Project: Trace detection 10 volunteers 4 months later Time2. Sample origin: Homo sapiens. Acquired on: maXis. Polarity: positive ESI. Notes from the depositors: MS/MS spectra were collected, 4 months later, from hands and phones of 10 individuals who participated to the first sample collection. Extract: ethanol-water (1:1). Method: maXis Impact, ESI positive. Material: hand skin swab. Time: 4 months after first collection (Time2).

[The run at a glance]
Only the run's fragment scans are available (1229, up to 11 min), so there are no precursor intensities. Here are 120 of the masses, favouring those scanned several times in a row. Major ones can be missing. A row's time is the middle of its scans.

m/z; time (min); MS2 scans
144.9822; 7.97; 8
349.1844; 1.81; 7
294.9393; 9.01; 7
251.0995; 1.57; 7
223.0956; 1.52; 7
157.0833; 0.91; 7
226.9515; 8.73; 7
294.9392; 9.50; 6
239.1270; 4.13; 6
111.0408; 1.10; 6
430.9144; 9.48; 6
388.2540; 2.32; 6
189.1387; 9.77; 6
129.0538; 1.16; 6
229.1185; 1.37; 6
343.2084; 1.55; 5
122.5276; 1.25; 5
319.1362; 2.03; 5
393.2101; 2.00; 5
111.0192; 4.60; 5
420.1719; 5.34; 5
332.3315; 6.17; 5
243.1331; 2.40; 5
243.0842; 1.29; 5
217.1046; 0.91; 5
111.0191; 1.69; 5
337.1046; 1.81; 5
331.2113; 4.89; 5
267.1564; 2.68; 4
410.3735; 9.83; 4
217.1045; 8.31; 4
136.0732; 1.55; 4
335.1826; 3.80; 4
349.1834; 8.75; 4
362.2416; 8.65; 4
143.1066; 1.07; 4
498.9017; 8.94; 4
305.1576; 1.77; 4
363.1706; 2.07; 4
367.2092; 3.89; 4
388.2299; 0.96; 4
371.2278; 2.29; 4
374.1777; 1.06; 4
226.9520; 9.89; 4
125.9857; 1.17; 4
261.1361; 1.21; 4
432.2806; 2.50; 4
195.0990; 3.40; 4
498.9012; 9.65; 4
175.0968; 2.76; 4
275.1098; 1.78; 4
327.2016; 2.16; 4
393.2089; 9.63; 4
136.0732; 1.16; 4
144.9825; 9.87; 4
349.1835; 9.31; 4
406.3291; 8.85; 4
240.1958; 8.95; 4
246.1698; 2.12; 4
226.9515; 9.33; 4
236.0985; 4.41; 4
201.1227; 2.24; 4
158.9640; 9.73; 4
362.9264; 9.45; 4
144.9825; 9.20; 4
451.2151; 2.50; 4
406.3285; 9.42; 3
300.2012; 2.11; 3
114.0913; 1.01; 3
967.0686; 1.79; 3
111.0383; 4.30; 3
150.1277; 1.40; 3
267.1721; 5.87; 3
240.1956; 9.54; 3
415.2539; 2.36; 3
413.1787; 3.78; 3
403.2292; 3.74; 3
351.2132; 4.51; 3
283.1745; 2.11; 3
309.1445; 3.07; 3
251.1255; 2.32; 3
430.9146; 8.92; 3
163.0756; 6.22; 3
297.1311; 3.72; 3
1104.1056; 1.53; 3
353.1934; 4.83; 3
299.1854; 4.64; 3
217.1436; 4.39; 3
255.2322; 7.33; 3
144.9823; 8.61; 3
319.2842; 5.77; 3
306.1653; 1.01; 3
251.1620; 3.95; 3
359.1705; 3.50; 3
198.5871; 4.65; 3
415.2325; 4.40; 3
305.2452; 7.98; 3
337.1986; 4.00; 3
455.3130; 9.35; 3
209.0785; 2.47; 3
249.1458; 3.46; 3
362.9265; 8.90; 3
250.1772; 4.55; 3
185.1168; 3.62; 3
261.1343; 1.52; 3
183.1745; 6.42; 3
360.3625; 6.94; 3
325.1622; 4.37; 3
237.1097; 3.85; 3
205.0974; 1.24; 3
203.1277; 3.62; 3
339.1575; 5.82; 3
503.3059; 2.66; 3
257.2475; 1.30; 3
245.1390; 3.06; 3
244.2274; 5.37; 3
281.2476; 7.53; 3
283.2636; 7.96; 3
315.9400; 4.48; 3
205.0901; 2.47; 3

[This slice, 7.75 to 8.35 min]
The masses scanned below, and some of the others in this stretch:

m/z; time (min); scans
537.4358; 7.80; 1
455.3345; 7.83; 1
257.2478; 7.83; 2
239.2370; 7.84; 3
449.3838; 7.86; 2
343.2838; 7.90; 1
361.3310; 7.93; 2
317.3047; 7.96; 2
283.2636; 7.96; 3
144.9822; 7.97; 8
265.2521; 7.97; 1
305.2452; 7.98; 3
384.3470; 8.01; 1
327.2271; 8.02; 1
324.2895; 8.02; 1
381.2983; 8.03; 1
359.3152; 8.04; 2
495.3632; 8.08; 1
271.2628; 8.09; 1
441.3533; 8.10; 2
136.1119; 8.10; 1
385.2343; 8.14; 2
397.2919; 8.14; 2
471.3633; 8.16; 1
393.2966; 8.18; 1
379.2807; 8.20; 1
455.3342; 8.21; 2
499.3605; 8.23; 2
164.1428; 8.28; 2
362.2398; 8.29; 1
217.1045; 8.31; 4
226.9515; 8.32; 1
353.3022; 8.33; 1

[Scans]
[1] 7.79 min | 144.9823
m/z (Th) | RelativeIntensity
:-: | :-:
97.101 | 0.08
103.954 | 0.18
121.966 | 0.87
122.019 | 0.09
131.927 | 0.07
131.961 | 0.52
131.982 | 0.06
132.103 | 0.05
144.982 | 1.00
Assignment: Probably not a sample metabolite as such: chromium adduct ion, CrC2H7NO3+.

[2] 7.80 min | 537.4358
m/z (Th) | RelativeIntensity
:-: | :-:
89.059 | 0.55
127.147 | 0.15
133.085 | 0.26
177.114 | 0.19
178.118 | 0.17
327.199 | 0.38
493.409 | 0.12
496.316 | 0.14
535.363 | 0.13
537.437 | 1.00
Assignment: C29H61O8+; most likely C29H60O8 as [M+H]+. No structure assigned. A better scan would help confirm this.
Chance of each structure for C29H60O8 [M+H]+: 0.23 CCCCCCCCCCCCCCCOCCOCCOCCOCCOCCOCCOCCO | 0.77 none of these

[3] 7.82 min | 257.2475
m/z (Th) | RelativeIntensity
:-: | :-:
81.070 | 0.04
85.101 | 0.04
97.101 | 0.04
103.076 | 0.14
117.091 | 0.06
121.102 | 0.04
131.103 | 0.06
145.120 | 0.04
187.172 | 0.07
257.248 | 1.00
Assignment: Ion formula C16H33O2+; adduct and structure open. Likely class: Fatty Acyls.
Chance of each structure for C16H32O2 [M+H]+: 0.46 Methyl pentadecanoate, CCCCCCCCCCCCCCC(=O)OC | 0.54 none of these

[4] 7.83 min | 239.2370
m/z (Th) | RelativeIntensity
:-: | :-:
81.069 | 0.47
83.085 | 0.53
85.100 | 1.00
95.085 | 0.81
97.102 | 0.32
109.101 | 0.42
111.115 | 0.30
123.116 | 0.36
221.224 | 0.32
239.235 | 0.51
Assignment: Peaks explained: 95.085 C7H11+, 85.100 C6H13+, 83.085 C6H11+. Tentatively Palmitic acid, CCCCCCCCCCCCCCCC(=O)O or a related isomer (C16H32O2, [M+H-H2O]+). Likely class: Fatty Acyls.

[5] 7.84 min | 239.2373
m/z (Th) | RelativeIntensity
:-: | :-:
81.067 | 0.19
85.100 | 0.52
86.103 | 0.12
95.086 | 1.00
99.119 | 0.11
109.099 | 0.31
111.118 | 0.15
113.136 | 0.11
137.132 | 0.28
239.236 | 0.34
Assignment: Ion formula C16H31O+; adduct and structure open. Likely class: Fatty Acyls.

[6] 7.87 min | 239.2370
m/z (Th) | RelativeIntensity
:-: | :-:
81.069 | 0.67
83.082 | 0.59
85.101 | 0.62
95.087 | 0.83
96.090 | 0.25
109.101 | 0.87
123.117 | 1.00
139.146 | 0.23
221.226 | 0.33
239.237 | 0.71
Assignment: Ion formula C16H31O+; adduct and structure open.

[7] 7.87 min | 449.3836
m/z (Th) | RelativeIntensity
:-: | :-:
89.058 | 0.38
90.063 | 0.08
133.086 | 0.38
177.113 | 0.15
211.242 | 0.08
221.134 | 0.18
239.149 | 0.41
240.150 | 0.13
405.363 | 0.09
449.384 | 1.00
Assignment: Assigned ions: 239.149 C10H23O6+, 211.242 C15H31+. Tentatively CCCCCCCCCCCCCCCOCCOCCOCCOCCOCCO or a related isomer (C25H52O6, [M+H]+).
Chance of each structure for C25H52O6 [M+H]+: 0.40 CCCCCCCCCCCCCCCOCCOCCOCCOCCOCCO | 0.60 none of these

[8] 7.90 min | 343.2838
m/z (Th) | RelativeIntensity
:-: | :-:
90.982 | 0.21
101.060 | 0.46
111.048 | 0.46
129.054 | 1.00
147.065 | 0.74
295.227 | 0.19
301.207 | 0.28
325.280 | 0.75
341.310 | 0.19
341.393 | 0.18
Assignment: Assigned product ions: 147.065 C6H11O4+, 129.054 C6H9O3+, 101.060 C5H9O2+. C20H39O4+; most likely C20H38O4 as [M+H]+. No structure assigned.

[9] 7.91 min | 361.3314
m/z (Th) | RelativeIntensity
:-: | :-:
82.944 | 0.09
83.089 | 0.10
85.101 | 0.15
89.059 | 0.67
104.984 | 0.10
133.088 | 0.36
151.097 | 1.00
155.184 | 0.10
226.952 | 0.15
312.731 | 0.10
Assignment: Tentatively 2-[2-(2-pentadecoxyethoxy)ethoxy]ethanol, CCCCCCCCCCCCCCCOCCOCCOCCO or a related isomer (C21H44O4, [M+H]+). Likely class: Organooxygen compounds.

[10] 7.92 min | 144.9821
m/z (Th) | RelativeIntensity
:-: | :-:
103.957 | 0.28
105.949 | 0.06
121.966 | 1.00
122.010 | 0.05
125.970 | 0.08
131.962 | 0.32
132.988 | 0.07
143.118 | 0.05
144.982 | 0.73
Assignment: Probably not a sample metabolite as such: chromium adduct ion, CrC2H7NO3+.

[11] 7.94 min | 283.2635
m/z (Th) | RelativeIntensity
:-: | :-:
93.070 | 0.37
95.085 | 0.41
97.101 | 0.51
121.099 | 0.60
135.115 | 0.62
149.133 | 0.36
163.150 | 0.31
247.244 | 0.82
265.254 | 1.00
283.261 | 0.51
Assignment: Fragments: 265.254 C18H33O+, 247.244 C18H31+, 135.115 C10H15+, 97.101 C7H13+, 95.085 C7H11+, 93.070 C7H9+. Ion formula C18H35O2+; adduct and structure open. Likely class: Fatty Acyls.

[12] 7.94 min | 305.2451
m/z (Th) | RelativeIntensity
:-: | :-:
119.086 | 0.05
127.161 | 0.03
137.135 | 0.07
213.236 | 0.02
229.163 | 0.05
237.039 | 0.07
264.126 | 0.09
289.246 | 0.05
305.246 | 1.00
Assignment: Tentative composition C18H34NaO2+. Another ion of the same compound would help confirm this.

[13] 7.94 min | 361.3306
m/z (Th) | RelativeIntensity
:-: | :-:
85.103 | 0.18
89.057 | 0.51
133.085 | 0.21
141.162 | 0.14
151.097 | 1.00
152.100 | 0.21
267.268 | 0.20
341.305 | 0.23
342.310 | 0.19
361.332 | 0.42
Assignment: Assigned product ions: 267.268 C18H35O+, 151.097 C6H15O4+, 141.162 C10H21+. C21H45O4+; most likely C21H44O4 as [M+H]+. No structure assigned.
Chance of each structure for C21H44O4 [M+H]+: 0.44 2-[2-(2-pentadecoxyethoxy)ethoxy]ethanol, CCCCCCCCCCCCCCCOCCOCCOCCO | 0.05 2-[2-[2-(2-methyltetradecan-3-yloxy)ethoxy]ethoxy]ethanol, CCCCCCCCCCCC(OCCOCCOCCO)C(C)C | 0.04 1-[2-[2-(2-heptoxyethoxy)ethoxy]ethoxy]octane, CCCCCCCCOCCOCCOCCOCCCCCCC | 0.03 1-[2-[2-(2-pentoxyethoxy)ethoxy]ethoxy]decane, CCCCCCCCCCOCCOCCOCCOCCCCC | 0.44 none of these

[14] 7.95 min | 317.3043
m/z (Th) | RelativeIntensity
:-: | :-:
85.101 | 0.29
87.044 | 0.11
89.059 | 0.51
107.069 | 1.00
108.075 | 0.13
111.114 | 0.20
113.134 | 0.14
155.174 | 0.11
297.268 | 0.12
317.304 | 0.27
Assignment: C19H41O3+; most likely C19H40O3 as [M+H]+. No structure assigned. A better scan would help confirm this.
Chance of each structure for C19H40O3 [M+H]+: 0.40 2-(2-pentadecoxyethoxy)ethanol, CCCCCCCCCCCCCCCOCCOCCO | 0.03 2-[2-(3,7,11-trimethyldodecoxy)ethoxy]ethanol, CC(C)CCCC(C)CCCC(C)CCOCCOCCO | 0.57 none of these

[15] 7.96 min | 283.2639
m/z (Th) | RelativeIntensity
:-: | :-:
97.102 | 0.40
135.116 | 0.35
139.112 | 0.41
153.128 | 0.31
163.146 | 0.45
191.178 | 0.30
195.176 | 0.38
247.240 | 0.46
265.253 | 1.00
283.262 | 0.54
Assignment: Neutral losses: H2O to 265.253. A weak lead: FA 18:1, C18H34O2, [M+H]+.

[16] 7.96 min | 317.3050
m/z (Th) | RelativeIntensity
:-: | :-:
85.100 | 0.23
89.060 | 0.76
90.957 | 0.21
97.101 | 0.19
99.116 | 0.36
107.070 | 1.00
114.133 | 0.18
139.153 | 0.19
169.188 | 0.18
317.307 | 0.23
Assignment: Tentative composition C19H41O3+.
Chance of each structure for C19H40O3 [M+H]+: 0.11 2-methoxy-3-pentadecoxypropan-1-ol, CCCCCCCCCCCCCCCOCC(CO)OC | 0.04 2-(2-pentadecoxyethoxy)ethanol, CCCCCCCCCCCCCCCOCCOCCO | 0.85 none of these

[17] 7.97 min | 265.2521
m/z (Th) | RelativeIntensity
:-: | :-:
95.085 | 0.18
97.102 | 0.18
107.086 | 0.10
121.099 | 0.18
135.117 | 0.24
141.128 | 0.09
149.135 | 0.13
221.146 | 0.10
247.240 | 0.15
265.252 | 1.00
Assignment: Comes out with scan 15, and the two masses fit one molecule, C18H34O2, as [M+H]+ there and [M+H-H2O]+ here. The ion is then C18H33O+.

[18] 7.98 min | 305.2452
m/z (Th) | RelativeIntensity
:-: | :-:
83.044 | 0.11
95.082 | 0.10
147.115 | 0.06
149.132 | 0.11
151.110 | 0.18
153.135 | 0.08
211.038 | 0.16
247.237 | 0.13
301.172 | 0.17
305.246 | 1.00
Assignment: Elutes with scan 15, and the two masses fit one molecule, C18H34O2, as [M+H]+ there and [M+Na]+ here. So this ion is probably C18H34NaO2+.

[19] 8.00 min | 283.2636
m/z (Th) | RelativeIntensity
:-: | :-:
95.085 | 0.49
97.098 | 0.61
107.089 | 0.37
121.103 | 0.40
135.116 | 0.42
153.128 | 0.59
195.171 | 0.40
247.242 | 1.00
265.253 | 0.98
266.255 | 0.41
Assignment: Ion formula C18H35O2+; adduct and structure open.

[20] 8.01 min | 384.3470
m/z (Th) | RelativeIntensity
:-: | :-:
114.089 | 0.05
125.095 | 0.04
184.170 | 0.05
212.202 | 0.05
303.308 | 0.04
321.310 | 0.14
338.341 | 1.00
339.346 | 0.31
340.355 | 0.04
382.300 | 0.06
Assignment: Neutral losses: CH2O2 to 338.341. Tentative composition C23H46NO3+.

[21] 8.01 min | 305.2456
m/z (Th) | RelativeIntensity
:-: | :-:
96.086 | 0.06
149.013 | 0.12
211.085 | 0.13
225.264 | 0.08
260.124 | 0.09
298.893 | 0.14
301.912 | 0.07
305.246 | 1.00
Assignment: Comes out with scan 15, and together they fit one molecule, C18H34O2, as [M+H]+ there and [M+Na]+ here. So this ion is probably C18H34NaO2+.

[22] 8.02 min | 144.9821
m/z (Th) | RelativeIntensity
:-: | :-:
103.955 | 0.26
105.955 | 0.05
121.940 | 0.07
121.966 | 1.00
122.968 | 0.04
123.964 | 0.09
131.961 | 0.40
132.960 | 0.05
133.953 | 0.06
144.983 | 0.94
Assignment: Probably not a sample metabolite as such: chromium adduct ion, CrC2H7NO3+.

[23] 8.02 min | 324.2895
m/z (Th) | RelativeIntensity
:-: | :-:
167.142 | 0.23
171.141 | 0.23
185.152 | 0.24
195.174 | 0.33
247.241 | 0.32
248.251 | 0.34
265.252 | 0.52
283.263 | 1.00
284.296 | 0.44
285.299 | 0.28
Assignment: Tentative composition C20H38NO2+.

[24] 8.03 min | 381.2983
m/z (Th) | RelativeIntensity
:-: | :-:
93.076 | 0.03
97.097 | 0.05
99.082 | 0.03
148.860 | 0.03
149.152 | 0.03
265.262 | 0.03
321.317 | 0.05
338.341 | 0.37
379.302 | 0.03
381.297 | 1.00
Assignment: Tentative composition C21H42NaO4+. Another ion of the same compound would help confirm this.

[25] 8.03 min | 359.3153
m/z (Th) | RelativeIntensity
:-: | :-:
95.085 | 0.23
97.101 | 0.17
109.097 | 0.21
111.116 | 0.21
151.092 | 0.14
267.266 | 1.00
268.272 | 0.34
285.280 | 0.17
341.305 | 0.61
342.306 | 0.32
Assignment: Fragment formulas: 341.305 C21H41O3+, 267.266 C18H35O+, 111.116 C8H15+, 95.085 C7H11+. Ion formula C21H43O4+; adduct and structure open.

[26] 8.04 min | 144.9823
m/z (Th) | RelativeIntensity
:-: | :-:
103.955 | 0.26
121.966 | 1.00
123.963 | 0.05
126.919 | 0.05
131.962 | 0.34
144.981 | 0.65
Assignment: Probably not a sample metabolite as such: chromium adduct ion, CrC2H7NO3+. A better scan would help confirm this.

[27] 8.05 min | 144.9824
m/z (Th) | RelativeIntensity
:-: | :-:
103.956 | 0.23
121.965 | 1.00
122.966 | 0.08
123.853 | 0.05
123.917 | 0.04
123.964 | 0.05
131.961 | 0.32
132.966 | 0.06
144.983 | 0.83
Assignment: Probably not a sample metabolite as such: chromium adduct ion, CrC2H7NO3+. A better scan would help confirm this.

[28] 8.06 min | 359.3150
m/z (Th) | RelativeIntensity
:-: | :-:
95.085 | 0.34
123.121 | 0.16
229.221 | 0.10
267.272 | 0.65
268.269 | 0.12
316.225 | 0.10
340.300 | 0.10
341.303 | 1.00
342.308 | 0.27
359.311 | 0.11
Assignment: Neutral losses: H2O to 341.303. A weak lead: MG 18:0, C21H42O4, [M+H]+.

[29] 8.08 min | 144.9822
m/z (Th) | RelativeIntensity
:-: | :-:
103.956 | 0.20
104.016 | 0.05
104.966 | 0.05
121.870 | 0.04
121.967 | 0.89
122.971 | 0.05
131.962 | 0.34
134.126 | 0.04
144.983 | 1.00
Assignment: Probably not a sample metabolite as such: chromium adduct ion, CrC2H7NO3+. A better scan would help confirm this.

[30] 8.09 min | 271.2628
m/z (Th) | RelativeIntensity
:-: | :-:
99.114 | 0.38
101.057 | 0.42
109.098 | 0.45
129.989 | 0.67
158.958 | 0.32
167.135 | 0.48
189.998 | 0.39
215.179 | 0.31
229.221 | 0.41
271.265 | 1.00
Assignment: Tentative composition C17H35O2+. Much of the strong signal is not assigned to this ion.

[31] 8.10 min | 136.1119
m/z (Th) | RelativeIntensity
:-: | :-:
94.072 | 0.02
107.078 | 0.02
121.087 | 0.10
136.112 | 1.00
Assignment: Ion formula C9H14N+; adduct and structure open.

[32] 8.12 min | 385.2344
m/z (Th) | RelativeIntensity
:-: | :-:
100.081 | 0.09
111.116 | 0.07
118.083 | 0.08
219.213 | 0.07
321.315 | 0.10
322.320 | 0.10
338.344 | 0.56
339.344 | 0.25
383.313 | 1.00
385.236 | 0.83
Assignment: Tentative composition C22H34NaO4+. Another ion of the same compound would help confirm this. Much of the strong signal is not assigned to this ion.

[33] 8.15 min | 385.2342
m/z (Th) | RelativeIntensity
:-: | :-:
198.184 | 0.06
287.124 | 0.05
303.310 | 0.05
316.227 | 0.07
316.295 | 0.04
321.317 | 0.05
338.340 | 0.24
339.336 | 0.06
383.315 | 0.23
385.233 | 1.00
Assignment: Tentative composition C22H34NaO4+. Another ion of the same compound would help confirm this.

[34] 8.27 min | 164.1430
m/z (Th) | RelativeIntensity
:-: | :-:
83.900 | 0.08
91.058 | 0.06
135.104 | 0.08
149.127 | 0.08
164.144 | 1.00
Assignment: C11H18N+; most likely C11H17N as [M+H]+. No structure assigned.

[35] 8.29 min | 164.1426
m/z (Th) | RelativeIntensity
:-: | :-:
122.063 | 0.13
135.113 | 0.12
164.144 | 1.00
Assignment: Ion formula C11H18N+; adduct and structure open. A better scan would help confirm this.

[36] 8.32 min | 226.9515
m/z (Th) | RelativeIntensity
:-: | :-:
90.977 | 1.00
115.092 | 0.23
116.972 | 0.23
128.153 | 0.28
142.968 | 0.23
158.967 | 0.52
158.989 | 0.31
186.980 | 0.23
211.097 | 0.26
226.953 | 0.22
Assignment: Likely salt cluster ion. A better scan would help confirm this.

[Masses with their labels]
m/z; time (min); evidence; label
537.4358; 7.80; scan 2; probably C29H60O8 [M+H]+
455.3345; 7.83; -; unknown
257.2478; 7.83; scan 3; C16H33O2+
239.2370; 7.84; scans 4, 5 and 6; tentatively Palmitic acid or an isomer, C16H32O2 [M+H-H2O]+
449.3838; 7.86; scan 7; tentatively CCCCCCCCCCCCCCCOCCOCCOCCOCCOCCO or an isomer, C25H52O6 [M+H]+, usually a lab contaminant
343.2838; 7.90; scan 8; probably C20H38O4 [M+H]+
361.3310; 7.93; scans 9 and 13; tentatively 2-[2-(2-pentadecoxyethoxy)ethoxy]ethanol or an isomer, C21H44O4 [M+H]+, usually a lab contaminant
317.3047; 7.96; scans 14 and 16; probably C19H40O3 [M+H]+
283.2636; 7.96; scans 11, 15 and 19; tentatively FA 18:1, C18H34O2 [M+H]+
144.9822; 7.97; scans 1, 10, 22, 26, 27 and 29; probably a chromium adduct ion
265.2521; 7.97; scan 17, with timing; probably [M+H-H2O]+ of the molecule that gives 283.2636 (tentatively FA 18:1)
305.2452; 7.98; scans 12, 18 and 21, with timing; probably [M+Na]+ of the molecule that gives 283.2636 (tentatively FA 18:1)
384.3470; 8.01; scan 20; tentatively C23H46NO3+
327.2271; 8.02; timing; probably [M+2Na-H]+ of the molecule that gives 283.2636 (tentatively FA 18:1)
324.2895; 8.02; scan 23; tentatively C20H38NO2+
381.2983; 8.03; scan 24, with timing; probably [M+Na]+ of the molecule that gives 359.3152 (tentatively MG 18:0)
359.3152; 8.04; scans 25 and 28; tentatively MG 18:0, C21H42O4 [M+H]+
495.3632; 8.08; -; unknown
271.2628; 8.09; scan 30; tentatively C17H35O2+ (the spectrum may be mixed)
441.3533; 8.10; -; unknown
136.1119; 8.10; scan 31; C9H14N+
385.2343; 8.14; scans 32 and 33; tentatively C22H34NaO4+ (the spectrum may be mixed)
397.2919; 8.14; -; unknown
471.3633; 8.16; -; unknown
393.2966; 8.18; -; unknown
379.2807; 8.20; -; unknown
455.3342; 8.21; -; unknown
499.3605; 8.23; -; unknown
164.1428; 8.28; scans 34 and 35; probably C11H17N [M+H]+
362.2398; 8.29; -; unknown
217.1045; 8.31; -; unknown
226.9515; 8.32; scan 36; probably a salt cluster ion
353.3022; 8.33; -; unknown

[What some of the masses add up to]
- At 7.96 min, 4 masses probably come from one molecule, tentatively FA 18:1 (C18H34O2): 283.2636 [M+H]+, 305.2452 [M+Na]+, 265.2521 [M+H-H2O]+ and 327.2271 [M+2Na-H]+.
- At 8.04 min, 2 masses probably come from one molecule, tentatively MG 18:0 (C21H42O4): 359.3152 [M+H]+ and 381.2983 [M+Na]+.